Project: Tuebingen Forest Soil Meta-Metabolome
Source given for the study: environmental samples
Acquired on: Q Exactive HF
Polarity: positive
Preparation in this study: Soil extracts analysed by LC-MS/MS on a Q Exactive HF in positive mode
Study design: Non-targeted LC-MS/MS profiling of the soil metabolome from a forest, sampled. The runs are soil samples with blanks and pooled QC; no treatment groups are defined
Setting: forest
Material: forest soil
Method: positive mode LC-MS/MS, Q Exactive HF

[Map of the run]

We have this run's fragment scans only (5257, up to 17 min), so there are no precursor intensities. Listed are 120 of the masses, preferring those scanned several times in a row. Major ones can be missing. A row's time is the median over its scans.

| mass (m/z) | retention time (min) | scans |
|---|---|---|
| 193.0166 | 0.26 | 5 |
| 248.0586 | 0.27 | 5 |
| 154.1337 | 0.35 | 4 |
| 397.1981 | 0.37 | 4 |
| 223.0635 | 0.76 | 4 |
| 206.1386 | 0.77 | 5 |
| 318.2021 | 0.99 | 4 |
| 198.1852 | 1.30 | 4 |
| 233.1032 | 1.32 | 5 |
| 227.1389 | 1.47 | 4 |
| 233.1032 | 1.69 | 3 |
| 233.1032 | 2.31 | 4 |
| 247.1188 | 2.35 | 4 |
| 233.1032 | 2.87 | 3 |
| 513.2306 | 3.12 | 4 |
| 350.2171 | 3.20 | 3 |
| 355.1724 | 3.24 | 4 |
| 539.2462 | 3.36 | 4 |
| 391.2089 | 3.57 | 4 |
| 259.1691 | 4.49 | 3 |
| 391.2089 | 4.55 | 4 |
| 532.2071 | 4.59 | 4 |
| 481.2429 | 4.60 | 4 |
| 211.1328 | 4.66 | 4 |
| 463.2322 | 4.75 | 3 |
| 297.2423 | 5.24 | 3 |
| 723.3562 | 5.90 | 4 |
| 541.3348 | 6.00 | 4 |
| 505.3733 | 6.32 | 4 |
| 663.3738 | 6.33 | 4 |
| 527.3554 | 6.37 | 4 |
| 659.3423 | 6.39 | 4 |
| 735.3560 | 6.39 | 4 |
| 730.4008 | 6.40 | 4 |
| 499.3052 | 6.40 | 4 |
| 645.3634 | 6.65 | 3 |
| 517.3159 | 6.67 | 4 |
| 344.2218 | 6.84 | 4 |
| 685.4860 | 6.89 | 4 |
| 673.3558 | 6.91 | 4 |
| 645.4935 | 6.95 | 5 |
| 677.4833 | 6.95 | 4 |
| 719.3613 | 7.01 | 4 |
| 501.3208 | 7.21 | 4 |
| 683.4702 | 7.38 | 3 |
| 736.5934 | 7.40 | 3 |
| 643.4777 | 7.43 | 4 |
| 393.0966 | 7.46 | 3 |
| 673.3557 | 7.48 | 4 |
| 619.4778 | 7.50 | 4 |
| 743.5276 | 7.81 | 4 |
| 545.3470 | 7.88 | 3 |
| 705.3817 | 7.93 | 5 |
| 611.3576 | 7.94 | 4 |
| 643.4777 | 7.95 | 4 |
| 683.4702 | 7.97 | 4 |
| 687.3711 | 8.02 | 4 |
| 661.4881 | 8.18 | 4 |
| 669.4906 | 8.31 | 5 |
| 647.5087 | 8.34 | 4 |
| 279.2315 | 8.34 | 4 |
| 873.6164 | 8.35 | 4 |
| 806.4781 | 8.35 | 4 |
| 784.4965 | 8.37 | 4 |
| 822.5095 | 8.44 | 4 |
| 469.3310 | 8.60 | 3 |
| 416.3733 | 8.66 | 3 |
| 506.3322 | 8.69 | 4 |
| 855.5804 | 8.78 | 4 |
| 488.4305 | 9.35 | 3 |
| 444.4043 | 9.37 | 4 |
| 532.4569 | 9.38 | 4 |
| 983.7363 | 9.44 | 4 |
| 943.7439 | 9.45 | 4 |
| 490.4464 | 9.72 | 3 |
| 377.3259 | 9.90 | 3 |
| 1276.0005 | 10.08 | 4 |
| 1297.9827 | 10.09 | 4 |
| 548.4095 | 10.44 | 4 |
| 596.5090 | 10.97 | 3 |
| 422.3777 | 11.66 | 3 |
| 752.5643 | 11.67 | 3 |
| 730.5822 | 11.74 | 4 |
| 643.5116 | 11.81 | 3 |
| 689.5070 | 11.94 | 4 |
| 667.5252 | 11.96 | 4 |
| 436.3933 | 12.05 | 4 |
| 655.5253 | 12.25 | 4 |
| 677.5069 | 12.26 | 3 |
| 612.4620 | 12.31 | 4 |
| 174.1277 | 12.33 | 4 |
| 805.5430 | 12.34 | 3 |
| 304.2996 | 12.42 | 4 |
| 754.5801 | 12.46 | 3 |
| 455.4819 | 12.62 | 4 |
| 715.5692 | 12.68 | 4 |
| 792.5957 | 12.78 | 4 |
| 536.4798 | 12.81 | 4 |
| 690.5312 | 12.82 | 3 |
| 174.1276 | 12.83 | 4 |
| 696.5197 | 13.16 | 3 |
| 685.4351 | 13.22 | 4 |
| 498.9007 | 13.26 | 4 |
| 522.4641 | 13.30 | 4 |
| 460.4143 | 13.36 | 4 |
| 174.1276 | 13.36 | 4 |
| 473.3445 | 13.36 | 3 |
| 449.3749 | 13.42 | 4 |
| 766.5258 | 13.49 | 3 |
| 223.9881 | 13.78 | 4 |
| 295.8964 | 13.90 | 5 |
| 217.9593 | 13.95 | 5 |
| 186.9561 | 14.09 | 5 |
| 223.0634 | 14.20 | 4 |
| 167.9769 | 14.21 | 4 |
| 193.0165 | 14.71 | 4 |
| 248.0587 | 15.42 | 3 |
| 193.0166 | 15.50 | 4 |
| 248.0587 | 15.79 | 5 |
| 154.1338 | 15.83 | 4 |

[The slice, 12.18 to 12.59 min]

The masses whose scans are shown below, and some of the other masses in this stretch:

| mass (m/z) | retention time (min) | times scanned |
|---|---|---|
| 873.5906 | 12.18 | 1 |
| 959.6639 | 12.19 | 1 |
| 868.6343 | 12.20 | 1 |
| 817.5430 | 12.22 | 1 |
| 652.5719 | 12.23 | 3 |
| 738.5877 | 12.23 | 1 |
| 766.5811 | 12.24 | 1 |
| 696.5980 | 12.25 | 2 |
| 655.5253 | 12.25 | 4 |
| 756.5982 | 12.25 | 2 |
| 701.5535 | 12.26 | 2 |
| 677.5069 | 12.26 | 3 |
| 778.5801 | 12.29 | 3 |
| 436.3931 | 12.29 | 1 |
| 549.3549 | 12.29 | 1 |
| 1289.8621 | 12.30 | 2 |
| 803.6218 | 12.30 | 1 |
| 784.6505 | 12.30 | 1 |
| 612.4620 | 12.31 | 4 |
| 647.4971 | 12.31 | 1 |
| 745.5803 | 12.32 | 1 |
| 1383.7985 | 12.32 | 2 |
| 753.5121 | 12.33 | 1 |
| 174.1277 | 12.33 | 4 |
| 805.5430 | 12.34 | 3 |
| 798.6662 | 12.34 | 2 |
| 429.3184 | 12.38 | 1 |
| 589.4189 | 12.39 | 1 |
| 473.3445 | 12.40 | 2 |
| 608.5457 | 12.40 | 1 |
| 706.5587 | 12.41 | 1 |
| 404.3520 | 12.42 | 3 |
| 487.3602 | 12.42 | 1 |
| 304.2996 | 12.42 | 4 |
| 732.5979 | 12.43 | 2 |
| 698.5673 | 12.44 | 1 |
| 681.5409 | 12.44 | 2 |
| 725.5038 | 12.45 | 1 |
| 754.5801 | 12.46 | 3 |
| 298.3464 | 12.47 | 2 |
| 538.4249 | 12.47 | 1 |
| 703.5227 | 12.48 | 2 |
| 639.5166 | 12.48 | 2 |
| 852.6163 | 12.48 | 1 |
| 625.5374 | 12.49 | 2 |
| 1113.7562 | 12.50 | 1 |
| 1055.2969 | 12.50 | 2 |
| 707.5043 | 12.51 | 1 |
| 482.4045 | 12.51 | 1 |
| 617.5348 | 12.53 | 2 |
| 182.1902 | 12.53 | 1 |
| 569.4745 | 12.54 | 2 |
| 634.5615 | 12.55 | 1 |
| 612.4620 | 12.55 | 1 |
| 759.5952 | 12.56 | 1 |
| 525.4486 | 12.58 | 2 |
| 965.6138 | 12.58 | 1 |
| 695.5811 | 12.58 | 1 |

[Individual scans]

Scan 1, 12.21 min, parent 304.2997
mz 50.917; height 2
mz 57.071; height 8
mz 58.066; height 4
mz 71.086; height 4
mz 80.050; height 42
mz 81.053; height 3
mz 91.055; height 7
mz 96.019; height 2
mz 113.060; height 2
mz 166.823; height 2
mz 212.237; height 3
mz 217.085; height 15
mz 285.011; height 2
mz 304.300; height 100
Tentatively Benzododecinium, CCCCCCCCCCCC[N+](C)(C)Cc1ccccc1 or a related isomer (C21H38N, [M]+). Confidence 0.66.

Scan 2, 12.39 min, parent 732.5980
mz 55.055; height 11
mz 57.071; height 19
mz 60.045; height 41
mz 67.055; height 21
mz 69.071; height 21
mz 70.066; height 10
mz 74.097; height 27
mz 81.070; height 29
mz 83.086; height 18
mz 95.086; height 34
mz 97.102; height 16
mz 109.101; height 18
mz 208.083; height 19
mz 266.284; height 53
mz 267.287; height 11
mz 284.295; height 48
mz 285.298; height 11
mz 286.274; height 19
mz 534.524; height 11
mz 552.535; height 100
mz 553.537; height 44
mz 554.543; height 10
[M+H]+ of HexCer 35:0;O3, C41H81NO9. Confidence 0.92.

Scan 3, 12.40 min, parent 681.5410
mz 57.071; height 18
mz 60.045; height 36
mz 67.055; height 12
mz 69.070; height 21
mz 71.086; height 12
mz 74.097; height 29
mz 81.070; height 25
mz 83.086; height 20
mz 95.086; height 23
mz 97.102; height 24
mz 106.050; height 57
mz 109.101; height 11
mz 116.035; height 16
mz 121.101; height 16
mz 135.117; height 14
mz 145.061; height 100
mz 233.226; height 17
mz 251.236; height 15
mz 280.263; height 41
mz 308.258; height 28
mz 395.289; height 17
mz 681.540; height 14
C39H73N2O7+; most likely C39H72N2O7 as [M+H]+. No structure assigned. Confidence 0.96.
Structure candidates for C39H72N2O7 [M+H]+, most likely first:
- CCCCCCCC=CCCCCCCCC(=O)OC(CCCCCCCC)CCCCCCCC(=O)NCC(=O)NC(CO)C(=O)O, p=44%
- something else, p=56%

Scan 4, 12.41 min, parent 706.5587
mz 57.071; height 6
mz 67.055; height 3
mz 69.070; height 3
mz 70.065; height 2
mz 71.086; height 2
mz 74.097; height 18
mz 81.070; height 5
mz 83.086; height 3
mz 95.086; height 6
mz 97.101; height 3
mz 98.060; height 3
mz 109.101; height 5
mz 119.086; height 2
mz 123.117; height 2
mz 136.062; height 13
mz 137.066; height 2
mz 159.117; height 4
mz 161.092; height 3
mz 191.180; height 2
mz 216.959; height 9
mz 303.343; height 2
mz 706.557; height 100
Low-mass fragments fit 161.092 C6H13N2O3+, 136.062 C5H6N5+, 109.101 C8H13+, 95.086 C7H11+, 81.070 C6H9+. Possible markers: 136.062 (protonated adenine).

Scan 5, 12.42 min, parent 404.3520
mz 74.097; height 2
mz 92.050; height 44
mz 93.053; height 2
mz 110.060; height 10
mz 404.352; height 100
Tentatively pyridin-3-ylmethyl icosanoate, CCCCCCCCCCCCCCCCCCCC(=O)OCc1cccnc1 or a related isomer (C26H45NO2, [M+H]+). Confidence 0.51. Class: Pyridines and derivatives.
Structure candidates for C26H45NO2 [M+H]+, most likely first:
- pyridin-3-ylmethyl icosanoate, CCCCCCCCCCCCCCCCCCCC(=O)OCc1cccnc1, p=28%
- something else, p=72%

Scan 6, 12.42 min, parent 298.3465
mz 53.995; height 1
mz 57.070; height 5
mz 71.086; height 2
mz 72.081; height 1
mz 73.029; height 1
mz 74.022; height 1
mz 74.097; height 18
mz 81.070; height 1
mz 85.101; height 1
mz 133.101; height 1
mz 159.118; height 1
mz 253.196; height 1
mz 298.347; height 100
Ion formula C20H44N+; adduct and structure open. Confidence 1.00.

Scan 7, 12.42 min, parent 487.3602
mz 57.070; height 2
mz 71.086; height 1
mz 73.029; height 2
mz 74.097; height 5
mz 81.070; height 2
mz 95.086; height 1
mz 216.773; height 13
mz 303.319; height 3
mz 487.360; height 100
Ion formula C25H52NaO7+; adduct and structure open. Another ion of the same compound would help confirm this.

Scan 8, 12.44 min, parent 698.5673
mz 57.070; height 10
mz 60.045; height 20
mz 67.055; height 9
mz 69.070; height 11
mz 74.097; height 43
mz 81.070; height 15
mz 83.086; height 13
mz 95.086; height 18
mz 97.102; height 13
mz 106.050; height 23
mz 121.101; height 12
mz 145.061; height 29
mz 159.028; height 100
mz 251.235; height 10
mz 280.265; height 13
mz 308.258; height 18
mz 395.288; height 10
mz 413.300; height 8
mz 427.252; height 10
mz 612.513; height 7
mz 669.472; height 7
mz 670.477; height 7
Appears at about the same time as scan 3, and together they fit one molecule, C39H72N2O7, as [M+H]+ there and [M+NH4]+ here. The ion is then C39H76N3O7+.

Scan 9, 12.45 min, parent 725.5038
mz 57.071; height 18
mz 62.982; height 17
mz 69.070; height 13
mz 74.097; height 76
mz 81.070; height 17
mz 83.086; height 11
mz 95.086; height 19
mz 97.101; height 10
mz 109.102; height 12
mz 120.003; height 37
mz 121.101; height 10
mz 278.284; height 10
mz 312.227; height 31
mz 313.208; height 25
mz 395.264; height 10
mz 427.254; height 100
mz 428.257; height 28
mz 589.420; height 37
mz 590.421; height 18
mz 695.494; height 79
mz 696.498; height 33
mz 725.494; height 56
Elutes with scan 3, and the two masses fit one molecule, C39H72N2O7, as [M+H]+ there and [M+2Na-H]+ here. From this scan alone: Losses from the precursor: CH2O to 695.494. Low-mass fragments fit 109.102 C8H13+, 97.101 C7H13+, 95.086 C7H11+, 81.070 C6H9+, 69.070 C5H9+.

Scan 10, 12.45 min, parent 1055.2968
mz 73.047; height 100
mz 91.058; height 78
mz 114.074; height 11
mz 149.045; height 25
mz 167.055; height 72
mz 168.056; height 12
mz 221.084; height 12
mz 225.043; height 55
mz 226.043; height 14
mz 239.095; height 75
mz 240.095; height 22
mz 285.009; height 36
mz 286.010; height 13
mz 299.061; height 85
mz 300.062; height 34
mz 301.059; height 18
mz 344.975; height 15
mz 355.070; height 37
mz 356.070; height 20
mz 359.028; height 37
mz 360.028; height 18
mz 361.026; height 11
Reads as siloxane background ion. Confidence 0.95.

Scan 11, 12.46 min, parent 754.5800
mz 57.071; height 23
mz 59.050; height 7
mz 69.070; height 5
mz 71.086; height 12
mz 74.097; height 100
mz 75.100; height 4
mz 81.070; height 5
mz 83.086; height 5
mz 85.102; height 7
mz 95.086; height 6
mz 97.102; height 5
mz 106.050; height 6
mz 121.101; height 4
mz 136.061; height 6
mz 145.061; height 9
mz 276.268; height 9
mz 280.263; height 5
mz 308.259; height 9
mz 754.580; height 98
Elutes with scan 2, and together they fit one molecule, C41H81NO9, as [M+H]+ there and [M+Na]+ here. Probably HexCer 35:0;O3, C41H81NO9, as [M+Na]+. Another ion of the same compound would help confirm this. Confidence 0.89.

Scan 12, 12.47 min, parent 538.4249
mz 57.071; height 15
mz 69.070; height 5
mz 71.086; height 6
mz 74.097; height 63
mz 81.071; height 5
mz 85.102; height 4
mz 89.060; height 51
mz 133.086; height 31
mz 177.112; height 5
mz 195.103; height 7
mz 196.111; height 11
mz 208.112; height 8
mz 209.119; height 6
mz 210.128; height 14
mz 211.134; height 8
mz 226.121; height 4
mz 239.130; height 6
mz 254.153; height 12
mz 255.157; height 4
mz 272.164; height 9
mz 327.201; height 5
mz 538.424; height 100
Low-mass fragments fit 89.060 C4H9O2+, 85.102 C6H13+, 74.097 C4H12N+, 71.086 C5H11+, 69.070 C5H9+. Possible markers: 89.060 (polyethylene glycol unit).

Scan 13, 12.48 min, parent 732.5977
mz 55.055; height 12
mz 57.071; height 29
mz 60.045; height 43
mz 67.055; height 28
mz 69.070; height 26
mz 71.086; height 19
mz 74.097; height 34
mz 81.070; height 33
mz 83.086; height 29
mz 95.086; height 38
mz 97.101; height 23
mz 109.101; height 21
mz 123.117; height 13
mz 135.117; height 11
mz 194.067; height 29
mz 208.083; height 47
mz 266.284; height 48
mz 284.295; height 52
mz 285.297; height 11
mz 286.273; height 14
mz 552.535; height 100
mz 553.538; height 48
Probably HexCer 35:0;O3, C41H81NO9, as [M+H]+. Confidence 0.90.

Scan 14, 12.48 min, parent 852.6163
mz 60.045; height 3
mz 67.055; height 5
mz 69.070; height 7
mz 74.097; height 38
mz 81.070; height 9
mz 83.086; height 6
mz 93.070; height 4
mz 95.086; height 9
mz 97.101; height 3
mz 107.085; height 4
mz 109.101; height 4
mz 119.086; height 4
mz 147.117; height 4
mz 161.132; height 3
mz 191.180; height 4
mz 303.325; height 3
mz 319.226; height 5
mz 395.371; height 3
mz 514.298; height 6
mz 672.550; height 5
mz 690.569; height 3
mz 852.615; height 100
Low-mass fragments fit 109.101 C8H13+, 95.086 C7H11+, 83.086 C6H11+, 81.070 C6H9+, 69.070 C5H9+.

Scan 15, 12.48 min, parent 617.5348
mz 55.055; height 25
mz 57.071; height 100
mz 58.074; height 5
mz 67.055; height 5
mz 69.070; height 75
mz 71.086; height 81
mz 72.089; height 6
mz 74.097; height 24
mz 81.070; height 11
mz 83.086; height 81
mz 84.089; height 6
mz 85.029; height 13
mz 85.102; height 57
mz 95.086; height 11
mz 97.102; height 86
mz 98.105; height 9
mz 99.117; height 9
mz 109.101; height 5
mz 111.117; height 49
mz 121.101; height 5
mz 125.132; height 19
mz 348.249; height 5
Low-mass fragments fit 125.132 C9H17+, 111.117 C8H15+, 97.102 C7H13+, 85.102 C6H13+, 83.086 C6H11+.

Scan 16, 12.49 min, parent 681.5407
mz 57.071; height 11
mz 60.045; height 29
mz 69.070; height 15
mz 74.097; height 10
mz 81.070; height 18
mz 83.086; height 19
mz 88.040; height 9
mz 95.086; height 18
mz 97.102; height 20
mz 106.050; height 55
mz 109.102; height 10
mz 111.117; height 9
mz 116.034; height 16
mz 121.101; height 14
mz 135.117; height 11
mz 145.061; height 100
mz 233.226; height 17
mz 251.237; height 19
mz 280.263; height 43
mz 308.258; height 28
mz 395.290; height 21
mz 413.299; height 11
C39H73N2O7+; most likely C39H72N2O7 as [M+H]+. No structure assigned. Confidence 0.97. Class: Carboxylic acids and derivatives.
Structure candidates for C39H72N2O7 [M+H]+, most likely first:
- CCCCCCCC=CCCCCCCCC(=O)OC(CCCCCCCC)CCCCCCCC(=O)NCC(=O)NC(CO)C(=O)O, p=44%
- something else, p=56%

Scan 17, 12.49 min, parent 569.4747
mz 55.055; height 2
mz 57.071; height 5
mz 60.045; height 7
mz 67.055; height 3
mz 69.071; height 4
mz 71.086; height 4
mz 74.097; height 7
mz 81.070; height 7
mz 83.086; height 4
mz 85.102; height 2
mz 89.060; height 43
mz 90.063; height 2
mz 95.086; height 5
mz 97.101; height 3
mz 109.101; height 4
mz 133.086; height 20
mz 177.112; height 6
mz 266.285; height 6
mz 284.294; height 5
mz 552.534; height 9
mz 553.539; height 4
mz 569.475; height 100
Low-mass fragments fit 109.101 C8H13+, 95.086 C7H11+, 89.060 C4H9O2+, 83.086 C6H11+, 71.086 C5H11+. Possible markers: 89.060 (polyethylene glycol unit).

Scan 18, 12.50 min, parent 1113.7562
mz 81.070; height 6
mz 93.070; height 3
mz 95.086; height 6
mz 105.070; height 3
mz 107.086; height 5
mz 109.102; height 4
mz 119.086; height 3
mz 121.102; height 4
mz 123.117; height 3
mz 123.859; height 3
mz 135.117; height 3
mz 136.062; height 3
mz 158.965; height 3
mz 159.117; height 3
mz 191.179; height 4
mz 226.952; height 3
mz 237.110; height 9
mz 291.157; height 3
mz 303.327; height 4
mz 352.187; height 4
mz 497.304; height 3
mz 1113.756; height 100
Low-mass fragments fit 136.062 C5H6N5+, 107.086 C8H11+, 105.070 C8H9+, 93.070 C7H9+, 81.070 C6H9+. Possible markers: 136.062 (protonated adenine).

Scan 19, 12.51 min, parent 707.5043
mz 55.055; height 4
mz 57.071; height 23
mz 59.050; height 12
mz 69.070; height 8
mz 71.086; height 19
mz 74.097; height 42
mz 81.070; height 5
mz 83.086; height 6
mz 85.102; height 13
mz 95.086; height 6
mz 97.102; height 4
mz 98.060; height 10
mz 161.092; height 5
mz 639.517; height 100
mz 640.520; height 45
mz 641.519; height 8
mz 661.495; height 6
Low-mass fragments fit 98.060 C5H8NO+, 95.086 C7H11+, 85.102 C6H13+, 83.086 C6H11+, 69.070 C5H9+.

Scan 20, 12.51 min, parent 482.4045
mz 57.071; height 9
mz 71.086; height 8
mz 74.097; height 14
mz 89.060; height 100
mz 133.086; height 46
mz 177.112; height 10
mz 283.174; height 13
C25H56NO7+; most likely C25H52O7 as [M+NH4]+. No structure assigned. Confidence 0.93.
Structure candidates for C25H52O7 [M+NH4]+, most likely first:
- CCCCCCCCCCCCCOCCOCCOCCOCCOCCOCCO, p=21%
- CCCCCCCCCCCC(C)OCCOCCOCCOCCOCCOCCO (in silico), p=12%
- CC(C)CCCCCCCCCCOCCOCCOCCOCCOCCOCCO, p=3%
- something else, p=64%

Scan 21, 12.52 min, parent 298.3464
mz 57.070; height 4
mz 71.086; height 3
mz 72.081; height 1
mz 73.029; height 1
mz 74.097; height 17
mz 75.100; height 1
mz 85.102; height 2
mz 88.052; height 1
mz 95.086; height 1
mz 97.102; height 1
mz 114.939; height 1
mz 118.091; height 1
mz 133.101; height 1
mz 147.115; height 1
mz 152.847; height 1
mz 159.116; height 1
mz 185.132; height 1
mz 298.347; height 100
Ion formula C20H44N+; adduct and structure open. Confidence 1.00. Class: Organonitrogen compounds.

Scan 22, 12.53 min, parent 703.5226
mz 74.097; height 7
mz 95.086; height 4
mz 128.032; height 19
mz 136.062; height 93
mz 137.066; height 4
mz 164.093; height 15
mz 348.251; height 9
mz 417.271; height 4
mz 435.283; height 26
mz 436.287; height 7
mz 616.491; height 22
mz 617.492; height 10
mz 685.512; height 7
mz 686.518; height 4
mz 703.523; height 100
Elutes with scan 3, and together they fit one molecule, C39H72N2O7, as [M+H]+ there and [M+Na]+ here. Tentatively CCCCCCCC=CCCCCCCCC(=O)OC(CCCCCCCC)CCCCCCCC(=O)NCC(=O)NC(CO)C(=O)O or a related isomer (C39H72N2O7, [M+Na]+). Confidence 0.52. Class: Carboxylic acids and derivatives. Another ion of the same compound would help confirm this.

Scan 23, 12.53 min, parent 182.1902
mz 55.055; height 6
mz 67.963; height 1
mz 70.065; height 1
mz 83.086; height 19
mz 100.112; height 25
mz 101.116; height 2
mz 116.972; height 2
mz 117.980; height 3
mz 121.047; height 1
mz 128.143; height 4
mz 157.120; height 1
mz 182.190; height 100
Ion formula C12H24N+; adduct and structure open. Confidence 1.00.

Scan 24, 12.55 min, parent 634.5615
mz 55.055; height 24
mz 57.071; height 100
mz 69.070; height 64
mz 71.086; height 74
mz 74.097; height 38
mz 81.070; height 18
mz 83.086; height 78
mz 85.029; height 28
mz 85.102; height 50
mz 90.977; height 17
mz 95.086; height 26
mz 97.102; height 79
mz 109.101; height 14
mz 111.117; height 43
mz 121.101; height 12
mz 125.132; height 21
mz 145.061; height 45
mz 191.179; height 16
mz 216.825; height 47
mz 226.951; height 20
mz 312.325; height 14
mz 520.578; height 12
Low-mass fragments fit 145.061 C5H9N2O3+, 97.102 C7H13+, 85.102 C6H13+, 83.086 C6H11+, 69.070 C5H9+.

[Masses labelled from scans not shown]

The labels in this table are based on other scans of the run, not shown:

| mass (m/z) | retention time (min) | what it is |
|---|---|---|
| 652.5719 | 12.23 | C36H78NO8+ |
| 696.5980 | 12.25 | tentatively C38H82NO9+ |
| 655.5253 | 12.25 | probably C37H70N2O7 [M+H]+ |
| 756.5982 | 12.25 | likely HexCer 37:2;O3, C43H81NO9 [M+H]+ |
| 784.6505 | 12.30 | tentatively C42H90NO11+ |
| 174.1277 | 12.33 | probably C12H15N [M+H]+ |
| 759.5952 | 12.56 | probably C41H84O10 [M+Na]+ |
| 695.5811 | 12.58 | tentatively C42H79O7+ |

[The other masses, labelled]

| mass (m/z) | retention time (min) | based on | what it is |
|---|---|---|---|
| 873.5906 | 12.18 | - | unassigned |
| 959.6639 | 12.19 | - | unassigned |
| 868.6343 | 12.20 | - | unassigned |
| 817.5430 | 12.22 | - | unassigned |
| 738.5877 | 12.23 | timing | probably [M+H-H2O]+ of the molecule that gives 756.5982 (likely HexCer 37:2;O3) |
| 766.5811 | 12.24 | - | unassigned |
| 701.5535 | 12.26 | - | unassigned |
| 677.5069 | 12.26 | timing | probably [M+Na]+ of the molecule that gives 655.5253 (C37H70N2O7) |
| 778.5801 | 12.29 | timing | probably [M+Na]+ of the molecule that gives 756.5982 (likely HexCer 37:2;O3) |
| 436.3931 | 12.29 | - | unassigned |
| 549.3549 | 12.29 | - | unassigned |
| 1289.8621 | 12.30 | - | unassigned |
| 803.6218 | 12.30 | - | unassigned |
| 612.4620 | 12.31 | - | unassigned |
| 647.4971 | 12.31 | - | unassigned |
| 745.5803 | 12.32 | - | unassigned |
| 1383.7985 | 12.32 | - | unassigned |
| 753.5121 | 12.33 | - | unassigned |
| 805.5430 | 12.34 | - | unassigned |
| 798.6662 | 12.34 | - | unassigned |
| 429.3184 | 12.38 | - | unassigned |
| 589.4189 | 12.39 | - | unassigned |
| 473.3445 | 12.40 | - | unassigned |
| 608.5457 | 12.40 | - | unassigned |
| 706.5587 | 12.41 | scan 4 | unassigned |
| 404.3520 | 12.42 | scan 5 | tentatively pyridin-3-ylmethyl icosanoate or an isomer, C26H45NO2 [M+H]+ |
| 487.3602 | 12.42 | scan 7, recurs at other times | probably C25H52NaO7+ (perhaps background, or a peak's tail) |
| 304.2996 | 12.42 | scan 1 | tentatively Benzododecinium or an isomer, C21H38N [M]+, usually a lab contaminant |
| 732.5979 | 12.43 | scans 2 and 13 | HexCer 35:0;O3, C41H81NO9 [M+H]+ |
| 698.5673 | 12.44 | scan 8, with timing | probably [M+NH4]+ of the molecule that gives 703.5227 (C39H72N2O7) |
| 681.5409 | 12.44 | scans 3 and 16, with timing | probably [M+H]+ of the molecule that gives 703.5227 (C39H72N2O7) |
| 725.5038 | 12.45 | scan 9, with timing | probably [M+2Na-H]+ of the molecule that gives 703.5227 (C39H72N2O7) |
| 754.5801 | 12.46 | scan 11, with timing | probably [M+Na]+ of the molecule that gives 732.5979 (HexCer 35:0;O3) |
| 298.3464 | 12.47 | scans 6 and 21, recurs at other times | C20H44N+ (perhaps background, or a peak's tail) |
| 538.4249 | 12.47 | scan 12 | unassigned |
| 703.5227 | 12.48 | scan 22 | tentatively CCCCCCCC=CCCCCCCCC(=O)OC(CCCCCCCC)CCCCCCCC(=O)NCC(=O)NC(CO)C(=O)O or an isomer, C39H72N2O7 [M+Na]+ |
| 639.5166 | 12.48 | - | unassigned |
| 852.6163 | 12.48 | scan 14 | unassigned |
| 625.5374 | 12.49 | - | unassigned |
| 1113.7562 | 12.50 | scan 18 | unassigned |
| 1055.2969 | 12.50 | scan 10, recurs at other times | probably a siloxane background ion (perhaps background, or a peak's tail) |
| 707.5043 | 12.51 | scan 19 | unassigned |
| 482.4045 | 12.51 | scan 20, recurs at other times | probably C25H52O7 [M+NH4]+ (perhaps background, or a peak's tail) |
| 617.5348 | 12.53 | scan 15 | unassigned |
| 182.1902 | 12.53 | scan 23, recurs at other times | C12H24N+ (perhaps background, or a peak's tail) |
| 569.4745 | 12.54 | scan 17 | unassigned |
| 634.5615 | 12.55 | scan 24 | unassigned |
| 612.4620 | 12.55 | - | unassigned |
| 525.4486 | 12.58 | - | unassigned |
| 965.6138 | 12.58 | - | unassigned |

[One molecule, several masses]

- At 12.25 min, 2 masses probably come from one molecule, C37H70N2O7: 655.5253 [M+H]+ and 677.5069 [M+Na]+.
- At 12.25 min, 3 masses probably come from one molecule, likely HexCer 37:2;O3 (C43H81NO9): 756.5982 [M+H]+, 778.5801 [M+Na]+ and 738.5877 [M+H-H2O]+.
- At 12.43 min, 2 masses probably come from one molecule, HexCer 35:0;O3 (C41H81NO9): 732.5979 [M+H]+ and 754.5801 [M+Na]+.
- At 12.48 min, 4 masses probably come from one molecule, tentatively CCCCCCCC=CCCCCCCCC(=O)OC(CCCCCCCC)CCCCCCCC(=O)NCC(=O)NC(CO)C(=O)O or an isomer (C39H72N2O7): 703.5227 [M+Na]+, 681.5409 [M+H]+, 698.5673 [M+NH4]+ and 725.5038 [M+2Na-H]+.